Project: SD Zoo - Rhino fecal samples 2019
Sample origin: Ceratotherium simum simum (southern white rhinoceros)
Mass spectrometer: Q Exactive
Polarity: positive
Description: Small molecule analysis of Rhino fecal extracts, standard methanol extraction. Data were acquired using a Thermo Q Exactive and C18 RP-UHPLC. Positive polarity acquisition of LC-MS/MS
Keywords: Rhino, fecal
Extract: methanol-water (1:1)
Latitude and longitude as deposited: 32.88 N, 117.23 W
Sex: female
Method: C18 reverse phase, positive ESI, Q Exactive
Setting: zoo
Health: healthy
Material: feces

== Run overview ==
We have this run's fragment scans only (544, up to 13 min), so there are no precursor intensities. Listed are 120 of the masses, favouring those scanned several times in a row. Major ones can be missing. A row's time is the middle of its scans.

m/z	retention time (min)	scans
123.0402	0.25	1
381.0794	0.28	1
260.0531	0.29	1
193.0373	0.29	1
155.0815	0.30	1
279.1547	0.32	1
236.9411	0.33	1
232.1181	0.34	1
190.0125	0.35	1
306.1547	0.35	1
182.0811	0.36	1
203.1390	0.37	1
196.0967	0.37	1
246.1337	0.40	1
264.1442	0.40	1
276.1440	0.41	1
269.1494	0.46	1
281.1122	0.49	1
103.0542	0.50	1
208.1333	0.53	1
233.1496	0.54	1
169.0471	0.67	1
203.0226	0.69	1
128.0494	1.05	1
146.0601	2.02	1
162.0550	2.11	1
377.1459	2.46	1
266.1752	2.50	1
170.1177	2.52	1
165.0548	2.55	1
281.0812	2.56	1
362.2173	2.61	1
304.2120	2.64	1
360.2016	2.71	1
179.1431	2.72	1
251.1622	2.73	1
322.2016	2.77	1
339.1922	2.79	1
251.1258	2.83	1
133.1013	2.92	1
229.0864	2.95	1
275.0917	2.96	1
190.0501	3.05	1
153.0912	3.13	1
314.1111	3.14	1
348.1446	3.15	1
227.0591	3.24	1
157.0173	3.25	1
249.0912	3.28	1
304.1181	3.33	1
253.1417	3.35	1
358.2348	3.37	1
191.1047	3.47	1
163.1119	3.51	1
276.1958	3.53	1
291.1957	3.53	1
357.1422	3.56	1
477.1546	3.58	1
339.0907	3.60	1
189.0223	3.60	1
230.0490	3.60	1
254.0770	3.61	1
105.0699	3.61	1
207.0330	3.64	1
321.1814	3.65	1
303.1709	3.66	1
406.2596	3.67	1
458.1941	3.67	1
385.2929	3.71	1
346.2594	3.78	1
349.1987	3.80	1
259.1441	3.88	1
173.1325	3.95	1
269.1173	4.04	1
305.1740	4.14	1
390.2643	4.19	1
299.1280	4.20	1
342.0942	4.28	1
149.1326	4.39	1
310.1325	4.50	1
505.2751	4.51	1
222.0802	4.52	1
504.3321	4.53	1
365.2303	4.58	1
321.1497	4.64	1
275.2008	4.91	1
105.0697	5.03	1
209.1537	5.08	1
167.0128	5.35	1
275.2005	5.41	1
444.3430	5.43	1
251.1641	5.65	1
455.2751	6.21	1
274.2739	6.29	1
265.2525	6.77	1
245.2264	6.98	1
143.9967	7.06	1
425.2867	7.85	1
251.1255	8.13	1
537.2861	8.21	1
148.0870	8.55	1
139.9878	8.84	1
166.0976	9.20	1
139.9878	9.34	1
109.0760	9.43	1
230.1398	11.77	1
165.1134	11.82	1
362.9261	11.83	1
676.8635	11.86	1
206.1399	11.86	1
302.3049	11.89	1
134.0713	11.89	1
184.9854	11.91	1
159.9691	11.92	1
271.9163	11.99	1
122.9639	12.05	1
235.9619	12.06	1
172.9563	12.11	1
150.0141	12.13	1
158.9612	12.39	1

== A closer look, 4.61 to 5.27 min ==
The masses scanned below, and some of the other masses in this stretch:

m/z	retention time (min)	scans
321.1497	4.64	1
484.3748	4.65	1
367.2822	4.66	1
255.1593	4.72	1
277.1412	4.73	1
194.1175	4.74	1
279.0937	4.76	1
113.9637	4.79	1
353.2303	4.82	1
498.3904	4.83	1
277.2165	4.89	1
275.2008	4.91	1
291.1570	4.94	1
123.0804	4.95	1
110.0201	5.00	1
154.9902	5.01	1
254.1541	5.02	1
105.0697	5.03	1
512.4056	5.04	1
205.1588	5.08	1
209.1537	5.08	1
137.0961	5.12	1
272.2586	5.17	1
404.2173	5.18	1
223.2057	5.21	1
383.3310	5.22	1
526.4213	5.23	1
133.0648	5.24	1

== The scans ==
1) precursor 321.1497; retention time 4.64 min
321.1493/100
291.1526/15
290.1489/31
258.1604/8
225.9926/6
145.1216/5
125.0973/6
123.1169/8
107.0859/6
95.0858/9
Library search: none. Formula: undetermined. By mass alone: 123.1169 C9H15+, 107.0859 C8H11+, 95.0858 C7H11+.

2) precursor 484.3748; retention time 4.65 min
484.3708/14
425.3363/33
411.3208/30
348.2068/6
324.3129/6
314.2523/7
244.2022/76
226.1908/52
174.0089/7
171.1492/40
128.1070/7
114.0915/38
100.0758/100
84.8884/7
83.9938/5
Best ion formula, uncertain: C26H50N3O5+.
Assigned peaks: m/z 484.3708 precursor; m/z 425.3363 C24H45N2O4+ (C2H5NO lost); m/z 411.3208 C23H43N2O4+ (C3H7NO lost); m/z 244.2022 C12H26N3O2+; m/z 226.1908 C12H24N3O+; m/z 171.1492 C9H19N2O+; m/z 128.1070 C7H14NO+; m/z 114.0915 C6H12NO+; m/z 100.0758 C5H10NO+
Chance of each structure for C26H49N3O5 [M+H]+: 0.11 CC(=O)NCCCCN(CCCCNC(C)=O)C(=O)CCCCCCCCCCCCC(=O)O (in silico); 0.89 other

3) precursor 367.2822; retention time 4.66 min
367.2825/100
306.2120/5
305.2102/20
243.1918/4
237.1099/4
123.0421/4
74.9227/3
Best ion formula, uncertain: C20H40NaO4+. A better scan would help confirm this.

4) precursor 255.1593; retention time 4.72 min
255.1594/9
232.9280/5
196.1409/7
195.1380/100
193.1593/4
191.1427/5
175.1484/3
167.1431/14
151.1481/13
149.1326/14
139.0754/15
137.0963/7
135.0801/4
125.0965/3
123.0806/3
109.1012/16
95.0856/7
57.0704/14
C14H23O4+; most likely C14H22O4 as [M+H]+. No structure assigned.
Assigned peaks: m/z 255.1594 precursor; m/z 195.1380 C12H19O2+ (C2H4O2 lost); m/z 193.1593 C13H21O+ (CH2O3 lost); m/z 191.1427 C13H19O+ (CH2O2 + H2O lost); m/z 167.1431 C11H19O+ (C3H4O3 lost); m/z 151.1481 C11H19+; m/z 149.1326 C11H17+; m/z 139.0754 C8H11O2+; m/z 137.0963 C9H13O+; m/z 109.1012 C8H13+; m/z 95.0856 C7H11+; m/z 57.0704 C4H9+

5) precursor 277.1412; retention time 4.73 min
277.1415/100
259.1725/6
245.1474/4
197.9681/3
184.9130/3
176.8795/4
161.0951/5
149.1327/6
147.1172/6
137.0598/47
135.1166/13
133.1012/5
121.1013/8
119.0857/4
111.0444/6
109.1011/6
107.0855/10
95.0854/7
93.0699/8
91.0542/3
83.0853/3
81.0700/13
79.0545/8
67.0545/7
Appears at about the same time as scan 4, and together they fit one molecule, C14H22O4, as [M+H]+ there and [M+Na]+ here. That would make the ion C14H22NaO4+.
Assigned peaks: m/z 277.1415 precursor; m/z 149.1327 C11H17+; m/z 147.1172 C11H15+; m/z 137.0598 C8H9O2+; m/z 135.1166 C10H15+; m/z 133.1012 C10H13+; m/z 121.1013 C9H13+; m/z 119.0857 C9H11+; m/z 111.0444 C6H7O2+; m/z 109.1011 C8H13+; m/z 107.0855 C8H11+; m/z 95.0854 C7H11+; m/z 93.0699 C7H9+; m/z 91.0542 C7H7+; m/z 83.0853 C6H11+; m/z 81.0700 C6H9+; m/z 79.0545 C6H7+; m/z 67.0545 C5H7+

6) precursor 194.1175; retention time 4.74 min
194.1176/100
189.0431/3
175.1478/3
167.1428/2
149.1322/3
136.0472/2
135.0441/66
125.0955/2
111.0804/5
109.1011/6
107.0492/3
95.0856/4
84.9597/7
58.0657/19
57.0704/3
C11H16NO2+; most likely C11H16NO2 as [M]+. No structure assigned.
Assigned peaks: m/z 194.1176 precursor; m/z 135.0441 C8H7O2+ (C3H9N lost); m/z 111.0804 C7H11O+ (C4H5NO lost); m/z 109.1011 C8H13+ (C3H3NO2 lost); m/z 107.0492 C7H7O+ (C4H9NO lost); m/z 95.0856 C7H11+ (C4H5NO2 lost); m/z 58.0657 C3H8N+; m/z 57.0704 C4H9+
Chance of each structure for C11H16NO2 [M]+: 0.46 (4-carboxyphenyl)methyl-trimethylazanium, C[N+](C)(C)Cc1ccc(C(=O)O)cc1; 0.54 other

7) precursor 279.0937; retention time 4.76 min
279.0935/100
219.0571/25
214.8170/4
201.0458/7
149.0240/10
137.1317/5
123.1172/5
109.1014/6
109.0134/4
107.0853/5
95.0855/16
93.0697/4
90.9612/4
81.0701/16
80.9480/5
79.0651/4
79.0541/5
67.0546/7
The ion is C18H16OP+.

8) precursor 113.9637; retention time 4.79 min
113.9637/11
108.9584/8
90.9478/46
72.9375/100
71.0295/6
Probably not a sample metabolite as such: iron adduct ion, FeC2H4NO+.

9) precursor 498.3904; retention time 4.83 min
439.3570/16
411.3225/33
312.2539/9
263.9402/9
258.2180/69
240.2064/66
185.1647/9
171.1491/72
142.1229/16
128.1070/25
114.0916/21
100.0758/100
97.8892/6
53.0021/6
Best ion formula, uncertain: C27H52N3O5+.
Assigned peaks: m/z 411.3225 C23H43N2O4+ (C4H9NO lost); m/z 312.2539 C18H34NO3+; m/z 258.2180 C13H28N3O2+; m/z 240.2064 C13H26N3O+; m/z 185.1647 C10H21N2O+; m/z 171.1491 C9H19N2O+; m/z 142.1229 C8H16NO+; m/z 128.1070 C7H14NO+; m/z 114.0916 C6H12NO+; m/z 100.0758 C5H10NO+; m/z 53.0021 C3HO+

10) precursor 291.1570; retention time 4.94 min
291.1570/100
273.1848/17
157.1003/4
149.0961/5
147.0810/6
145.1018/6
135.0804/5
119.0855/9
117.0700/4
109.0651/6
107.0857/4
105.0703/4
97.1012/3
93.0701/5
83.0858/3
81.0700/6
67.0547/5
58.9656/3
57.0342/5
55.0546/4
C15H24NaO4+; most likely C15H24O4 as [M+Na]+. No structure assigned.
Assigned peaks: m/z 291.1570 precursor; m/z 149.0961 C10H13O+; m/z 147.0810 C10H11O+; m/z 145.1018 C11H13+; m/z 135.0804 C9H11O+; m/z 119.0855 C9H11+; m/z 117.0700 C9H9+; m/z 109.0651 C7H9O+; m/z 107.0857 C8H11+; m/z 105.0703 C8H9+; m/z 97.1012 C7H13+; m/z 93.0701 C7H9+; m/z 83.0858 C6H11+; m/z 81.0700 C6H9+; m/z 67.0547 C5H7+; m/z 57.0342 C3H5O+; m/z 55.0546 C4H7+

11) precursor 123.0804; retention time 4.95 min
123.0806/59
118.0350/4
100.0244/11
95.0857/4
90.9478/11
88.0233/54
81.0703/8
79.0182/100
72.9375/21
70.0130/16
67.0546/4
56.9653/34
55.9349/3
C8H11O+; most likely C8H10O as [M+H]+. No structure assigned.

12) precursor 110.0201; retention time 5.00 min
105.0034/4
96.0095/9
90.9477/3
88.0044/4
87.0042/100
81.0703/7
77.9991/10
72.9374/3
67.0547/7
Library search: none. Formula: undetermined.

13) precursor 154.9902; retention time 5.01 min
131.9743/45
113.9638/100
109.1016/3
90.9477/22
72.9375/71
Likely inorganic or metal-containing ion.

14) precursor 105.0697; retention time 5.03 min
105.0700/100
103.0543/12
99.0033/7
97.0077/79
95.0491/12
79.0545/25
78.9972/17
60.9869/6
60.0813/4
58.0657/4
The ion is C8H9+.

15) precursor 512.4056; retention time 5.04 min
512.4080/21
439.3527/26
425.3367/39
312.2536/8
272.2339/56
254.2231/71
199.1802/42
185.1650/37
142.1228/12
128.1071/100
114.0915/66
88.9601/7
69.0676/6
C28H54N3O5+; most likely C28H53N3O5 as [M+H]+. No structure assigned. Class: Fatty Acyls.
Assigned peaks: m/z 512.4080 precursor; m/z 439.3527 C25H47N2O4+ (C3H7NO lost); m/z 425.3367 C24H45N2O4+ (C4H9NO lost); m/z 312.2536 C18H34NO3+; m/z 272.2339 C14H30N3O2+; m/z 254.2231 C14H28N3O+; m/z 199.1802 C11H23N2O+; m/z 185.1650 C10H21N2O+; m/z 142.1228 C8H16NO+; m/z 128.1071 C7H14NO+; m/z 114.0915 C6H12NO+

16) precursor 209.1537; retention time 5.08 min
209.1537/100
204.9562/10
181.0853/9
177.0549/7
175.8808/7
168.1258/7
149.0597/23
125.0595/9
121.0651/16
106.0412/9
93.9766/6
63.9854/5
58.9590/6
The ion is C13H21O2+. A better scan would help confirm this.

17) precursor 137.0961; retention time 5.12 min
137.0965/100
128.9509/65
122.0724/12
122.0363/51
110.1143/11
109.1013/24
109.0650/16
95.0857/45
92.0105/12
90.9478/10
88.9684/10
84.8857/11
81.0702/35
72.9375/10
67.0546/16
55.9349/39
The ion is C9H13O+.

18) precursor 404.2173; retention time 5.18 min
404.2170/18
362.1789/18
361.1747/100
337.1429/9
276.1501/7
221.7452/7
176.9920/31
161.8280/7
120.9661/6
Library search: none. Formula candidates: C17H36NNaO6P+, score 0.21.

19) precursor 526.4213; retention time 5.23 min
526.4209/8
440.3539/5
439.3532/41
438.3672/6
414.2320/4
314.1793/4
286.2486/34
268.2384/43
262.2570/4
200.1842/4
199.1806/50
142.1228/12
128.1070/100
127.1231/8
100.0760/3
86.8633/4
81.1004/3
C29H56N3O5+; most likely C29H55N3O5 as [M+H]+. No structure assigned.
Assigned peaks: m/z 526.4209 precursor; m/z 439.3532 C25H47N2O4+ (C4H9NO lost); m/z 286.2486 C15H32N3O2+; m/z 268.2384 C15H30N3O+; m/z 199.1806 C11H23N2O+; m/z 142.1228 C8H16NO+; m/z 128.1070 C7H14NO+; m/z 127.1231 C7H15N2+

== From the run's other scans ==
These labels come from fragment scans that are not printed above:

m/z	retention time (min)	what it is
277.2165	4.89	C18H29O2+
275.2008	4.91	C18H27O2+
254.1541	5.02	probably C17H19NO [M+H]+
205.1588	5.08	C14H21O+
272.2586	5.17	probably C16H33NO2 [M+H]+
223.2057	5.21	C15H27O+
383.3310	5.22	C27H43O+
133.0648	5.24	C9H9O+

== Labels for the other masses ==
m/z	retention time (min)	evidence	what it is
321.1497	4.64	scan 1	unknown
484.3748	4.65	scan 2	tentatively C26H50N3O5+
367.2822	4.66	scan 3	tentatively C20H40NaO4+
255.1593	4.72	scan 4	probably C14H22O4 [M+H]+
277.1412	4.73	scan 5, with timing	probably [M+Na]+ of the molecule that gives 255.1593 (C14H22O4)
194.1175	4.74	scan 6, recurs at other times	probably C11H16NO2 [M]+ (perhaps background, or a peak's tail)
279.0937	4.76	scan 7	probably C18H16OP+
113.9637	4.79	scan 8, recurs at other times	probably an iron adduct ion (perhaps background, or a peak's tail)
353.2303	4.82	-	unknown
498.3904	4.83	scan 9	tentatively C27H52N3O5+
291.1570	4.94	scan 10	probably C15H24O4 [M+Na]+
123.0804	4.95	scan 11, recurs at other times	probably C8H10O [M+H]+ (perhaps background, or a peak's tail)
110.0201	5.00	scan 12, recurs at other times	unknown (perhaps background, or a peak's tail)
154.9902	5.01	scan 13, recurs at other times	probably an inorganic or metal-containing ion (perhaps background, or a peak's tail)
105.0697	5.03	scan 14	probably C8H9+
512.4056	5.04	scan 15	probably C28H53N3O5 [M+H]+
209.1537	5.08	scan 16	probably C13H21O2+
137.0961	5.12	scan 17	probably C9H13O+
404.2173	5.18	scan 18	unknown
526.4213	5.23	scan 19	probably C29H55N3O5 [M+H]+

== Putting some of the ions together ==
- At 4.72 min, 2 masses probably come from one molecule, C14H22O4: 255.1593 [M+H]+ and 277.1412 [M+Na]+.